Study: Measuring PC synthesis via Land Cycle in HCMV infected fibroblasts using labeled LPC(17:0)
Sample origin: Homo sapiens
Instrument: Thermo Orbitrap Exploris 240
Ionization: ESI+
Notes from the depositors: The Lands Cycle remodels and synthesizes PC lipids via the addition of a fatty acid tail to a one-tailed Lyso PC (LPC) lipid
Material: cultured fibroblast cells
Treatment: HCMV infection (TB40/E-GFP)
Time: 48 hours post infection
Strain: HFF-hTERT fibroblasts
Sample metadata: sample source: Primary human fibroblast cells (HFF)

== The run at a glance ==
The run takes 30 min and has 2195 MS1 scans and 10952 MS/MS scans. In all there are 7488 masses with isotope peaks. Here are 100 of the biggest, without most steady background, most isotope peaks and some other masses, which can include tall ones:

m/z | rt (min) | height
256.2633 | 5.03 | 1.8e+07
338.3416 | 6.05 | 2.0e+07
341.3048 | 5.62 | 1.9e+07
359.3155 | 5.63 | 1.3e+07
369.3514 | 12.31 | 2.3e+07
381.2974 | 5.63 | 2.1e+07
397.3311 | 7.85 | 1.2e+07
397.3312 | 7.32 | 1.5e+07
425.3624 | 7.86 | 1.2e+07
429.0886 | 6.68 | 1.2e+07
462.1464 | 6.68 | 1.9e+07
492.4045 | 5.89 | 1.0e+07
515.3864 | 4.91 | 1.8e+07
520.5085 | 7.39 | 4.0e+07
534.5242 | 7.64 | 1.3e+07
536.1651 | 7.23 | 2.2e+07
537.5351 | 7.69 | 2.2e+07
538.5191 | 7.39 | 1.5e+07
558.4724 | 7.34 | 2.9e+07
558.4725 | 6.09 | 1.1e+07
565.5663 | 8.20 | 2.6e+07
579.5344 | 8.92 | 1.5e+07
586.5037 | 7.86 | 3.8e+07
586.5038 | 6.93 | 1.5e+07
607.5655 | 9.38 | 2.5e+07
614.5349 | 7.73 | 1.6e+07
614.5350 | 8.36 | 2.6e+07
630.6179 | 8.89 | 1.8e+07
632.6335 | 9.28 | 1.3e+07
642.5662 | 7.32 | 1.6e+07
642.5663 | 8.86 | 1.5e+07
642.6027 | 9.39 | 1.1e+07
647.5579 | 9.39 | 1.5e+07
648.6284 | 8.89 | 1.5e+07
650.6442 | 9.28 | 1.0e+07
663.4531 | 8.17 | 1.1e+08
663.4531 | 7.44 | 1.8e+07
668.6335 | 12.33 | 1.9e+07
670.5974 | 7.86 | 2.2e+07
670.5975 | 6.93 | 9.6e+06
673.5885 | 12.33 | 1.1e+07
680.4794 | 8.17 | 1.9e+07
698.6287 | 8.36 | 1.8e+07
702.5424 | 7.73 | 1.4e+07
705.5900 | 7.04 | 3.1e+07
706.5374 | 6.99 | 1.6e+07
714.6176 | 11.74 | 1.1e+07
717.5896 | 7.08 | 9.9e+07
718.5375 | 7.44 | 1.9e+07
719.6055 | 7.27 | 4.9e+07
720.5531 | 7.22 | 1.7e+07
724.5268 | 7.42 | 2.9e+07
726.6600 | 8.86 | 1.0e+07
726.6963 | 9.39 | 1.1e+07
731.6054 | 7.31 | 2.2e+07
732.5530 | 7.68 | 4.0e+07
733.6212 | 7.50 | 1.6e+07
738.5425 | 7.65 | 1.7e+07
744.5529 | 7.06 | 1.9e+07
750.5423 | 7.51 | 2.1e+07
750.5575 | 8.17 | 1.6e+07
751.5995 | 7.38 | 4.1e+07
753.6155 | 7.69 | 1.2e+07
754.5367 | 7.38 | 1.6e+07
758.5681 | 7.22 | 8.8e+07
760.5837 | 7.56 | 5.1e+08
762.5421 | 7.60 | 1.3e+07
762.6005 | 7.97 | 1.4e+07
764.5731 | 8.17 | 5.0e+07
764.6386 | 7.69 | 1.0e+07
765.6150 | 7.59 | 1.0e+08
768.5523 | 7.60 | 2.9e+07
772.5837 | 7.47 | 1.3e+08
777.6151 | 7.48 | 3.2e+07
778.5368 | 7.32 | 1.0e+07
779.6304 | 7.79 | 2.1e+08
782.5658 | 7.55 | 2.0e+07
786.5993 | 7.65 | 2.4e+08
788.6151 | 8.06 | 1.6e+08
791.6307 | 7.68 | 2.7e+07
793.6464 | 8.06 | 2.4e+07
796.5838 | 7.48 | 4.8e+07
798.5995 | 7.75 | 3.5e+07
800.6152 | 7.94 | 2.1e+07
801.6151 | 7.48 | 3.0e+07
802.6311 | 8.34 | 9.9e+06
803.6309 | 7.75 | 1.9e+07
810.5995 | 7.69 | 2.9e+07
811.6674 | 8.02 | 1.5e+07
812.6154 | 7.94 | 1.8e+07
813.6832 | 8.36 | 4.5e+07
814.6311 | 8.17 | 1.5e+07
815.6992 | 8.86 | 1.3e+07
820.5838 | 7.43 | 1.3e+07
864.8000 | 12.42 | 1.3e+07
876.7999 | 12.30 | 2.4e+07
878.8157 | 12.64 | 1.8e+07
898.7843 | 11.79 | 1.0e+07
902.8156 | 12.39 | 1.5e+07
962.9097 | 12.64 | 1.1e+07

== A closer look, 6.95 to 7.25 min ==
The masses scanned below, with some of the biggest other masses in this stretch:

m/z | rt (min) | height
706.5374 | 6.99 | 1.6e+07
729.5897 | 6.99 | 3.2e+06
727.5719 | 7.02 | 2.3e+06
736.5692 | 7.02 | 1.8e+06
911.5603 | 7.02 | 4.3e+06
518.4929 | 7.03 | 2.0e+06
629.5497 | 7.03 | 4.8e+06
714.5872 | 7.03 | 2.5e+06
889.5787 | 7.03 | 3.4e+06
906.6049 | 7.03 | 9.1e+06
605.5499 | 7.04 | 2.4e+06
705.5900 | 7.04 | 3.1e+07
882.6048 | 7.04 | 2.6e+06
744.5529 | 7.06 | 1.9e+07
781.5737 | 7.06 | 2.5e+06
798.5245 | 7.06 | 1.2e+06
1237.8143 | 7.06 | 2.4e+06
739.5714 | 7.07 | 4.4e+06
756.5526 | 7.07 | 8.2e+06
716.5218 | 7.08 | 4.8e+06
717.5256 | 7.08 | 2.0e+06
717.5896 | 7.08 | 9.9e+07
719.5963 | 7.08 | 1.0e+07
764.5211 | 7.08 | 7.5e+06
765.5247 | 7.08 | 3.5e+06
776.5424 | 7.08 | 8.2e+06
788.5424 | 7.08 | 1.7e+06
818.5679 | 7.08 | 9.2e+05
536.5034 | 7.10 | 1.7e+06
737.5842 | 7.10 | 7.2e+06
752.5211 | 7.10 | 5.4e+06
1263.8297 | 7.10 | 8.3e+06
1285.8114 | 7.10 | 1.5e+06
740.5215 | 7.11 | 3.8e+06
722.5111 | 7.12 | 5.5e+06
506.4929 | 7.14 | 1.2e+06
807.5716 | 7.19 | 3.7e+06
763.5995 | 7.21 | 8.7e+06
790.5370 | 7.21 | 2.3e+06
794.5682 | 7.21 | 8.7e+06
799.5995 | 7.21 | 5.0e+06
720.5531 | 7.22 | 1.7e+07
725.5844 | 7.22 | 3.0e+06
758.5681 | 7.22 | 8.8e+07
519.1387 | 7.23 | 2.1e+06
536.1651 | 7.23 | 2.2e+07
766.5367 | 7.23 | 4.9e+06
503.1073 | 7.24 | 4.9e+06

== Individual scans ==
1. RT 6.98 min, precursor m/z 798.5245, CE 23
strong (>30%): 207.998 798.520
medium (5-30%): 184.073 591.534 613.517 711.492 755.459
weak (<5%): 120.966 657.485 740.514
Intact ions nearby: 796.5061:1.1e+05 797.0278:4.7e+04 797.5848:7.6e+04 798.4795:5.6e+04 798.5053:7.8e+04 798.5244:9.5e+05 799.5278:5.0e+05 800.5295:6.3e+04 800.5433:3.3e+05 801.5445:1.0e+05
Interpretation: C41H78NNaO10P+; most likely C41H78NO10P as [M+Na]+. No structure assigned. (p = 0.96).
Fragment ions:
207.998 C3H8NNaO6P+
591.534 C38H71O4+
613.517 C38H70NaO4+ (C3H8NO6P lost)
657.485 C37H70O7P+ (C4H8NNaO3 lost)
711.492 C38H73NaO8P+ (C3H5NO2 lost)
798.520 C41H78NNaO10P+ (precursor)

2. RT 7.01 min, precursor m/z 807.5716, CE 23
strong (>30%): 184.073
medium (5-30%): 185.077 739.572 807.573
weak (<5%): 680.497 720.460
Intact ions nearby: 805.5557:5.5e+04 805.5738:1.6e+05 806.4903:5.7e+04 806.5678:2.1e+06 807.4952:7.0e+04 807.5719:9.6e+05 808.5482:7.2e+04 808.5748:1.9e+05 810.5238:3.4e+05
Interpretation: Likely the lipid PC 38:6 (C46H80NO8P, [M+H]+). The selected precursor is its M+1 isotope peak. (p = 0.84)

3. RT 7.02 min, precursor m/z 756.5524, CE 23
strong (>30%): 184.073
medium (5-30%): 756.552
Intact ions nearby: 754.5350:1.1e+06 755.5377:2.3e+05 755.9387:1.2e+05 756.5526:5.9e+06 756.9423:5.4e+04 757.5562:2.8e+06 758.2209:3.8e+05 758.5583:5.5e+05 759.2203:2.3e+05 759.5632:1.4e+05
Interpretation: C42H79NO8P+; most likely C42H78NO8P as [M+H]+. No structure assigned. (p = 0.90). Likely class: Glycerophospholipids.
Fragment ions:
184.073 C5H15NO4P+
756.552 C42H79NO8P+ (precursor)

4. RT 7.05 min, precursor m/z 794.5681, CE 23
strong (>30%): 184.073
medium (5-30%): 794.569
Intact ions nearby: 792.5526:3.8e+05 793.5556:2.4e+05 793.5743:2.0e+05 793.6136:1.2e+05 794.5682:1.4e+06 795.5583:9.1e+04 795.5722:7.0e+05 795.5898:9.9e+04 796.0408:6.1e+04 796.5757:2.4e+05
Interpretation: C45H81NO8P+; most likely C45H80NO8P as [M+H]+. No structure assigned. (p = 0.82). Likely class: Glycerophospholipids.
Fragment ions:
184.073 C5H15NO4P+
794.569 C45H81NO8P+ (precursor)

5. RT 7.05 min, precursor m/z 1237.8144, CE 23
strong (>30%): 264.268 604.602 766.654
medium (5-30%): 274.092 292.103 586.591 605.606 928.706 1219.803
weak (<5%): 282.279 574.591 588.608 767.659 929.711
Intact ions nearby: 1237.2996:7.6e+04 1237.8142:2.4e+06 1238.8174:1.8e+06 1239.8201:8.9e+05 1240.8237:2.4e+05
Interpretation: C63H117N2O21+; most likely C63H116N2O21 as [M+H]+. No structure assigned. Some main peaks are unassigned, so the spectrum may be mixed.

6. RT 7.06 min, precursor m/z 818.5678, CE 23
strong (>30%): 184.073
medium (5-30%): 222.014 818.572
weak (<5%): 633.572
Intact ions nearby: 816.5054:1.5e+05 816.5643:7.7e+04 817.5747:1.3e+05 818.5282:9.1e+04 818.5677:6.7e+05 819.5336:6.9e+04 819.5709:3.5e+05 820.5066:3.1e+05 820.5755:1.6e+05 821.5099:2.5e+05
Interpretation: Composition C47H81NO8P+; not identified further. (p = 0.93). Likely class: Glycerophospholipids.
Fragment ions:
184.073 C5H15NO4P+
818.572 C47H81NO8P+ (precursor)

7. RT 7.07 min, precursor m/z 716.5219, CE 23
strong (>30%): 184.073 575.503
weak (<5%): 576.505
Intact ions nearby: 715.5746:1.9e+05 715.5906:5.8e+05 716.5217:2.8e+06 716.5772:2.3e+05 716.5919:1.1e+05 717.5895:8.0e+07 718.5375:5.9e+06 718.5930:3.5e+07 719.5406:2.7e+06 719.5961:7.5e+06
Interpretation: Composition C39H75NO8P+; not identified further. (p = 0.99).
Fragment ions:
184.073 C5H15NO4P+
575.503 C37H67O4+ (C2H8NO4P lost)

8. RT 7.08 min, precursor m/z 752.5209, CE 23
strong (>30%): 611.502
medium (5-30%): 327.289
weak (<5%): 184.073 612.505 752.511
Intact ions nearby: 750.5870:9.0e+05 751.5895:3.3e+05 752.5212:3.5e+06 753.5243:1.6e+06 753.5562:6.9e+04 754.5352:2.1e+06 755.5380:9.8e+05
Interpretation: Composition C42H75NO8P+; not identified further. (p = 1.00).
Fragment ions:
327.289 C20H39O3+
611.502 C40H67O4+ (C2H8NO4P lost)

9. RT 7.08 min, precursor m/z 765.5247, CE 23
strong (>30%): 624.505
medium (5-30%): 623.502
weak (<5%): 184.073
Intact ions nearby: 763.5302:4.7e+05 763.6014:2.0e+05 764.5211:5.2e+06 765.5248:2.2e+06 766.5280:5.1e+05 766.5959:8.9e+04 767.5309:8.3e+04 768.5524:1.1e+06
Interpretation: Composition C43H75NO8P+; not identified further. The selected precursor is its M+1 isotope peak.

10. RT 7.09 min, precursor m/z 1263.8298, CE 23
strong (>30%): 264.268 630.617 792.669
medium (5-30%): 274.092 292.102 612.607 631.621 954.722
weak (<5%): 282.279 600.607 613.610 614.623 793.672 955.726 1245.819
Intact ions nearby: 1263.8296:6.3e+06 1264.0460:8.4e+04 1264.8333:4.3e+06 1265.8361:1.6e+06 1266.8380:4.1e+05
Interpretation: Composition C65H119N2O21+; not identified further. Some main peaks are unassigned, so the spectrum may be mixed.

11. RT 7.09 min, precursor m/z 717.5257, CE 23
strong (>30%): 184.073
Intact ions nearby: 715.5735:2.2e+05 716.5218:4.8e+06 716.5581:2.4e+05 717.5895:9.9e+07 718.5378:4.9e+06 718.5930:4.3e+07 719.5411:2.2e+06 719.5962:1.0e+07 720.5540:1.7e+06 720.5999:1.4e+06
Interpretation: Composition C39H75NO8P+; not identified further. The selected precursor is its M+1 isotope peak. (p = 0.98) The spectrum may be mixed.

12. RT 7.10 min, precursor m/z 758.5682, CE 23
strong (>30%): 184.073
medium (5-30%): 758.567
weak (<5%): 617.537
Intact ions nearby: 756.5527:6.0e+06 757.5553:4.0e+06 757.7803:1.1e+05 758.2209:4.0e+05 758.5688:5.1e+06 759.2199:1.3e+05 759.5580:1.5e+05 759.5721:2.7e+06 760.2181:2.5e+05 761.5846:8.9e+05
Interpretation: C42H81NO8P+; most likely C42H80NO8P as [M+H]+. No structure assigned. (p = 0.97).
Fragment ions:
184.073 C5H15NO4P+
758.567 C42H81NO8P+ (precursor)

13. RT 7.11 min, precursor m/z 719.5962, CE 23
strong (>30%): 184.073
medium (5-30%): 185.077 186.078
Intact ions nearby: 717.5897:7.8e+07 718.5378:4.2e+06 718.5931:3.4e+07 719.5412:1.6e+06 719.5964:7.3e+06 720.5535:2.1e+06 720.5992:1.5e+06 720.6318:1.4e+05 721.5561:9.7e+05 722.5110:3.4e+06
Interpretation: Lipid SM 35:1;O2 (C40H81N2O6P, [M+H]+); chains and positions are not fixed. The selected precursor is its M+2 isotope peak. (p = 0.92)

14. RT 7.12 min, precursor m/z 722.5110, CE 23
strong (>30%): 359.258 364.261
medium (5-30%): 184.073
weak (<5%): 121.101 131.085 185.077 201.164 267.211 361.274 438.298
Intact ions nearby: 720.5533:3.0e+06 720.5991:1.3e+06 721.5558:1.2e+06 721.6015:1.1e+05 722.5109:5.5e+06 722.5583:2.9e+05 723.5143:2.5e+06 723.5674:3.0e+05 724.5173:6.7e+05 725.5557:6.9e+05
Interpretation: Composition C41H73NO7P+; not identified further. (p = 1.00).
Fragment ions:
184.073 C5H15NO4P+
359.258 C23H35O3+
364.261 C18H39NO4P+

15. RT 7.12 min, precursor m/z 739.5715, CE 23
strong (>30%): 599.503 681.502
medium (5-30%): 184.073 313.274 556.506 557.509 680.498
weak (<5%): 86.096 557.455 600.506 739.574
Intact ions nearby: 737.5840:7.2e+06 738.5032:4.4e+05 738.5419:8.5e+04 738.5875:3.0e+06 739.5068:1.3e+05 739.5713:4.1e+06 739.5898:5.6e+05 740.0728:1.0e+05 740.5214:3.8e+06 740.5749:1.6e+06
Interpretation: Ion formula probably C40H81N2NaO6P+. This scan alone may not settle the call.

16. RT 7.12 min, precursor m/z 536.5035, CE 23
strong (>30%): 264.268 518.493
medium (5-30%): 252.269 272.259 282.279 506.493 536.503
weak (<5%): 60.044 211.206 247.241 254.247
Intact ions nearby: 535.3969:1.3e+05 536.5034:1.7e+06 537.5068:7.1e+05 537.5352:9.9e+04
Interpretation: Cer 18:1;O2/16:1, C34H65NO3, [M+H]+; ceramide by its class-specific fragments.
Fragment ions:
252.269 C17H34N+
264.268 C18H34N+
272.259 C16H34NO2+
282.279 C18H36NO+
506.493 C33H64NO2+ (CH2O lost)
518.493 C34H64NO2+ (H2O lost)
536.503 C34H66NO3+ (precursor)

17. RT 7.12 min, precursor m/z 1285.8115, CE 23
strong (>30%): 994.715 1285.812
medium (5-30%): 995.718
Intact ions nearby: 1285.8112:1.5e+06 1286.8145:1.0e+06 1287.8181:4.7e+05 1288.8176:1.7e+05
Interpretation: C65H118N2NaO21+; most likely C65H118N2O21 as [M+Na]+. No structure assigned. (p = 0.85).
Possible structures for C65H118N2O21 [M+Na]+ (probability):
GM3 d18:1/24:1, CCCCCCCCC=CCCCCCCCCCCCCCC(=O)NC(COC1OC(CO)C(OC2OC(CO)C(O)C(OC3(C(=O)O)CC(O)C(NC(C)=O)C(C(O)C(O)CO)O3)C2O)C(O)C1O)C(O)C=CCCCCCCCCCCCCC: 0.19
CCCCCC=CC=CCCCCCCCCCCCCC(=O)NC(COC1OC(CO)C(OC2OC(CO)C(O)C(OC3(C(=O)O)CC(O)C(NC(C)=O)C(C(O)C(O)CO)O3)C2O)C(O)C1O)C(O)CCCCCCCCCCCCCCCCC: 0.06
CCCCCCC=CCCCCCCCCCC(=O)NC(COC1OC(CO)C(OC2OC(CO)C(O)C(OC3(C(=O)O)CC(O)C(NC(C)=O)C(C(O)C(O)CO)O3)C2O)C(O)C1O)C(O)C=CCCCCCCCCCCCCCCCCCCC: 0.05
not listed: 0.70

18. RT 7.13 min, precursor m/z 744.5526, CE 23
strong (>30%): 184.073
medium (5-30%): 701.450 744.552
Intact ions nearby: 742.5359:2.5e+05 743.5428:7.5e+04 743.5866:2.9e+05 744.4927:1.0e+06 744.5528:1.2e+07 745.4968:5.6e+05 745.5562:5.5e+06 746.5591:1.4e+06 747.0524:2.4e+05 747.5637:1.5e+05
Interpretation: Composition C41H79NO8P+; not identified further. (p = 1.00).
Fragment ions:
184.073 C5H15NO4P+
744.552 C41H79NO8P+ (precursor)

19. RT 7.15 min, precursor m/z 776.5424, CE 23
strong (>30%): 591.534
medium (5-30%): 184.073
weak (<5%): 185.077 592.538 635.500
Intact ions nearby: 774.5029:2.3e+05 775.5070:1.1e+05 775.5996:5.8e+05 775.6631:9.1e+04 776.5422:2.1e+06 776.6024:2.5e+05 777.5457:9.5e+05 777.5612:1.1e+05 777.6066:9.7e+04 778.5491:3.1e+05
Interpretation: Comes out with scan 1, and the two masses fit one molecule, C41H78NO10P, as [M+Na]+ there and [M+H]+ here. phosphatidylserine; PS 35:1; C41H78NO10P; [M+H]+. Only the total of carbons and double bonds is known.
Fragment ions:
591.534 C38H71O4+ (C3H8NO6P lost)

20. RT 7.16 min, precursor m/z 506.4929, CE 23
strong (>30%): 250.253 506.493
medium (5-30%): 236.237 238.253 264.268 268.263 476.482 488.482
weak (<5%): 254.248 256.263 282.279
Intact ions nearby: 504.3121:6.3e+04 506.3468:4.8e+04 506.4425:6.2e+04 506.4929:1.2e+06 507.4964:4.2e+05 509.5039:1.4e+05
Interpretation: Composition C33H64NO2+; not identified further. (p = 1.00). Likely class: Sphingolipids.
Fragment ions:
236.237 C16H30N+
238.253 C16H32N+
250.253 C17H32N+
264.268 C18H34N+
268.263 C17H34NO+
476.482 C32H62NO+ (CH2O lost)
488.482 C33H62NO+ (H2O lost)
506.493 C33H64NO2+ (precursor)

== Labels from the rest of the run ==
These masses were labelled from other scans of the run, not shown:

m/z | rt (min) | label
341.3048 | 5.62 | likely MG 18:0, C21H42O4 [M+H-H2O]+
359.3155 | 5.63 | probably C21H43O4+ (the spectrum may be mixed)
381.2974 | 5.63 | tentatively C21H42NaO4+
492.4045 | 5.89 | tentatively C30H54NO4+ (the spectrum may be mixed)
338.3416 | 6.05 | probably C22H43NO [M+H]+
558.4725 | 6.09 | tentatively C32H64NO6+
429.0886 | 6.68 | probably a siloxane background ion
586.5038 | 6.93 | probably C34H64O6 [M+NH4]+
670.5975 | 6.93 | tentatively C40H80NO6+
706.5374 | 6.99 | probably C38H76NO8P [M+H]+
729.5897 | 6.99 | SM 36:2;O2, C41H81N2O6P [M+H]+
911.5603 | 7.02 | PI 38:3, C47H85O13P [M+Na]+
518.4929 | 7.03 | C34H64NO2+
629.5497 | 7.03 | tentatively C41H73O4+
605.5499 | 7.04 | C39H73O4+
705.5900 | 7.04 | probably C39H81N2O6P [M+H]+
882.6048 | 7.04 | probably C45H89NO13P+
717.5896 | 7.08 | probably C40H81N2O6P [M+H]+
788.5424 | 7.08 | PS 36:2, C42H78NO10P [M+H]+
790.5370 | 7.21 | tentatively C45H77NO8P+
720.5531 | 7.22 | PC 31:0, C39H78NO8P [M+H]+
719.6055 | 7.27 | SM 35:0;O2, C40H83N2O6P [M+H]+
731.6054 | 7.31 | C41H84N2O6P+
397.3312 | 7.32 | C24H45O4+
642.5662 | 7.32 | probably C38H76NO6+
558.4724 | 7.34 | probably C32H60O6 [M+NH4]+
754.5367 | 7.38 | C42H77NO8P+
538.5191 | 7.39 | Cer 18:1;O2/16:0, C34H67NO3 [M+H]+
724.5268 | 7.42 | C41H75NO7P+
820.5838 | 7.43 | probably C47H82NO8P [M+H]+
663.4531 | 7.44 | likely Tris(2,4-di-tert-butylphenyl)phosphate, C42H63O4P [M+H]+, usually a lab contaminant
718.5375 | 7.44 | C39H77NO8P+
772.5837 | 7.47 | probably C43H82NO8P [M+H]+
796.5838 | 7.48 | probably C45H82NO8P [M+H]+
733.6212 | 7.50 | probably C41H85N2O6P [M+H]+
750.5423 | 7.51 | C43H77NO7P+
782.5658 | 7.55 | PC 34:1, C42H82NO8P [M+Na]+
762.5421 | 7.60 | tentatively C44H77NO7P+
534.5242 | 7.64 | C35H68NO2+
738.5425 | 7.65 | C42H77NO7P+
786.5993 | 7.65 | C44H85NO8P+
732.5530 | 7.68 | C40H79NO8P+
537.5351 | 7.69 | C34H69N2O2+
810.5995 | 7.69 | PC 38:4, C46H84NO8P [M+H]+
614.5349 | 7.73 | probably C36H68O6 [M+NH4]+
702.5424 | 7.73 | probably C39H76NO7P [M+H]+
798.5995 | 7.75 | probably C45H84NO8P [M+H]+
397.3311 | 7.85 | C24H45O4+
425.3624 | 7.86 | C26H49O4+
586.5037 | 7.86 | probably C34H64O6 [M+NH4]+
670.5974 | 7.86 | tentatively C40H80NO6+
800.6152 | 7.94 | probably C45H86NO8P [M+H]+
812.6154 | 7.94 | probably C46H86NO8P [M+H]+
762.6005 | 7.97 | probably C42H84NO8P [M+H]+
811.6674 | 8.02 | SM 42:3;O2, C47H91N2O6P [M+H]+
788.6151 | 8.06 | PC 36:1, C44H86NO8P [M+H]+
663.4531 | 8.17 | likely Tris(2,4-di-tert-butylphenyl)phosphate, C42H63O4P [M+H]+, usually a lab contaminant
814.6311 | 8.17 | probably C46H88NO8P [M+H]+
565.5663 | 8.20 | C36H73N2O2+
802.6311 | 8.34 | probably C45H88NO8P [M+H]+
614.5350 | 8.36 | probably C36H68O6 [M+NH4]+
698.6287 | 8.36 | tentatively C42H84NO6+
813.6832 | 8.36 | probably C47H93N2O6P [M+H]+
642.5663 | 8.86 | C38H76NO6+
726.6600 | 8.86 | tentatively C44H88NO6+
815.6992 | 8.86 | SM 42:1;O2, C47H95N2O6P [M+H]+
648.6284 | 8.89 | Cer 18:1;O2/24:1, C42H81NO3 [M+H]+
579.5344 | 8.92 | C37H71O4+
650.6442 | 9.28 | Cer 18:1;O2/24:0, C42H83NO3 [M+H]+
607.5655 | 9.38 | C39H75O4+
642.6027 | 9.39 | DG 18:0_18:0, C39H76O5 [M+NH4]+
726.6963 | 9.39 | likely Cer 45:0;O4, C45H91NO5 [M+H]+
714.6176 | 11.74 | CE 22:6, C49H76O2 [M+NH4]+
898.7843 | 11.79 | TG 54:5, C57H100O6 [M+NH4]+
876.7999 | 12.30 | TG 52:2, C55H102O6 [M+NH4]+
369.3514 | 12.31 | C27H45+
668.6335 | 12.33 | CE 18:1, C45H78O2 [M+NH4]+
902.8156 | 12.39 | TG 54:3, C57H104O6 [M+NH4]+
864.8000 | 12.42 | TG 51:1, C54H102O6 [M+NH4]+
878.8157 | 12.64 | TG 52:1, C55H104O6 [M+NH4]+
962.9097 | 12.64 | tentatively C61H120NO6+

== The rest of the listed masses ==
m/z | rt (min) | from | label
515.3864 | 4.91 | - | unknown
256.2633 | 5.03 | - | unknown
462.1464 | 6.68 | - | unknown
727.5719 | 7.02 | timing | probably [M+Na]+ of the molecule that gives 705.5900 (C39H81N2O6P)
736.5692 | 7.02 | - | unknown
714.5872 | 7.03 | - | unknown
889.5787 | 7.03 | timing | probably [M+H]+ of the molecule that gives 911.5603 (PI 38:3)
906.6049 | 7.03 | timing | probably [M+NH4]+ of the molecule that gives 911.5603 (PI 38:3)
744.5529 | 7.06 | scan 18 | C41H79NO8P+
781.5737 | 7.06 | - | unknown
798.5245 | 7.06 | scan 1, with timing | probably [M+Na]+ of the molecule that gives 776.5424 (PS 35:1)
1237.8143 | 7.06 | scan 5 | probably C63H116N2O21 [M+H]+ (the spectrum may be mixed)
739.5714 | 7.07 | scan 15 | tentatively C40H81N2NaO6P+
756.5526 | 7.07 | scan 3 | probably C42H78NO8P [M+H]+
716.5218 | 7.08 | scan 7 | C39H75NO8P+
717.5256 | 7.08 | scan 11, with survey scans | probably an isotope peak of 716.5218
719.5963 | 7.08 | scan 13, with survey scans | probably an isotope peak of 717.5896
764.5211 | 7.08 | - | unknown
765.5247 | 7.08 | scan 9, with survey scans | probably an isotope peak of 764.5211
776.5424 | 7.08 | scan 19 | PS 35:1, C41H78NO10P [M+H]+
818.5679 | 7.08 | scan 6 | C47H81NO8P+
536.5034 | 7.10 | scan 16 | Cer 18:1;O2/16:1, C34H65NO3 [M+H]+
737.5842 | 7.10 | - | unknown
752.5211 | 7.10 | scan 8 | C42H75NO8P+
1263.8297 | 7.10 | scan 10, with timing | probably [M+H]+ of the molecule that gives 1285.8114 (C65H118N2O21)
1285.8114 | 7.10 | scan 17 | probably C65H118N2O21 [M+Na]+
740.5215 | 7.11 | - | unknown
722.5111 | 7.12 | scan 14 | C41H73NO7P+
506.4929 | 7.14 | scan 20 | C33H64NO2+
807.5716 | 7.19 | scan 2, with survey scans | probably an isotope peak of 806.5681
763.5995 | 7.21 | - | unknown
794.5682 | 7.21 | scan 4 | probably C45H80NO8P [M+H]+
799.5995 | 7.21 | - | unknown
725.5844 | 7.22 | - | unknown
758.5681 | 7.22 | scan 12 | probably C42H80NO8P [M+H]+
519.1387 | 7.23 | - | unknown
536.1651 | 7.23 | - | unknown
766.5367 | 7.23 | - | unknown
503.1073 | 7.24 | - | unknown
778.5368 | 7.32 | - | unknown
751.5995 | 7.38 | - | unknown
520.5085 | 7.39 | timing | probably [M+H-H2O]+ of the molecule that gives 538.5191 (Cer 18:1;O2/16:0)
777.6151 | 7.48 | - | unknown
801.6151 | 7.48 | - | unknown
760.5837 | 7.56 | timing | probably [M+H]+ of the molecule that gives 782.5658 (PC 34:1)
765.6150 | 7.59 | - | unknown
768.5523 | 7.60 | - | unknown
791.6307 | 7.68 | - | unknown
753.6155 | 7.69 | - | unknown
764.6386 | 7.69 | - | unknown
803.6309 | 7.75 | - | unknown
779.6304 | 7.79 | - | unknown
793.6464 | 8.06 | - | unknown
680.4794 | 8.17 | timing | probably [M+NH4]+ of the molecule that gives 663.4531 (likely Tris(2,4-di-tert-butylphenyl)phosphate), usually a lab contaminant
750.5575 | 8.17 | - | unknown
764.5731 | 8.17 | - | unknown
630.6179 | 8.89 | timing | probably [M+H-H2O]+ of the molecule that gives 648.6284 (Cer 18:1;O2/24:1)
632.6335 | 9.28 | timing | probably [M+H-H2O]+ of the molecule that gives 650.6442 (Cer 18:1;O2/24:0)
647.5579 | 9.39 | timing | probably [M+Na]+ of the molecule that gives 642.6027 (DG 18:0_18:0)
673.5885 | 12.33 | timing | probably [M+Na]+ of the molecule that gives 668.6335 (CE 18:1)

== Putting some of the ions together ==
- At 7.02 min, 3 masses probably come from one molecule, PI 38:3 (C47H85O13P): 911.5603 [M+Na]+, 889.5787 [M+H]+ and 906.6049 [M+NH4]+.
- At 7.04 min, 2 masses probably come from one molecule, C39H81N2O6P: 705.5900 [M+H]+ and 727.5719 [M+Na]+.
- At 7.08 min, 2 masses probably come from one molecule, PS 35:1 (C41H78NO10P): 776.5424 [M+H]+ and 798.5245 [M+Na]+.
- At 7.10 min, 2 masses probably come from one molecule, C65H118N2O21: 1285.8114 [M+Na]+ and 1263.8297 [M+H]+.
- At 7.39 min, 2 masses probably come from one molecule, Cer 18:1;O2/16:0 (C34H67NO3): 538.5191 [M+H]+ and 520.5085 [M+H-H2O]+.
- At 7.55 min, 2 masses probably come from one molecule, PC 34:1 (C42H82NO8P): 782.5658 [M+Na]+ and 760.5837 [M+H]+.
- At 8.17 min, 2 masses probably come from one molecule, likely Tris(2,4-di-tert-butylphenyl)phosphate (C42H63O4P), usually a lab contaminant: 663.4531 [M+H]+ and 680.4794 [M+NH4]+.
- At 8.89 min, 2 masses probably come from one molecule, Cer 18:1;O2/24:1 (C42H81NO3): 648.6284 [M+H]+ and 630.6179 [M+H-H2O]+.
- At 9.28 min, 2 masses probably come from one molecule, Cer 18:1;O2/24:0 (C42H83NO3): 650.6442 [M+H]+ and 632.6335 [M+H-H2O]+.
- At 9.39 min, 2 masses probably come from one molecule, DG 18:0_18:0 (C39H76O5): 642.6027 [M+NH4]+ and 647.5579 [M+Na]+.
- At 12.33 min, 2 masses probably come from one molecule, CE 18:1 (C45H78O2): 668.6335 [M+NH4]+ and 673.5885 [M+Na]+.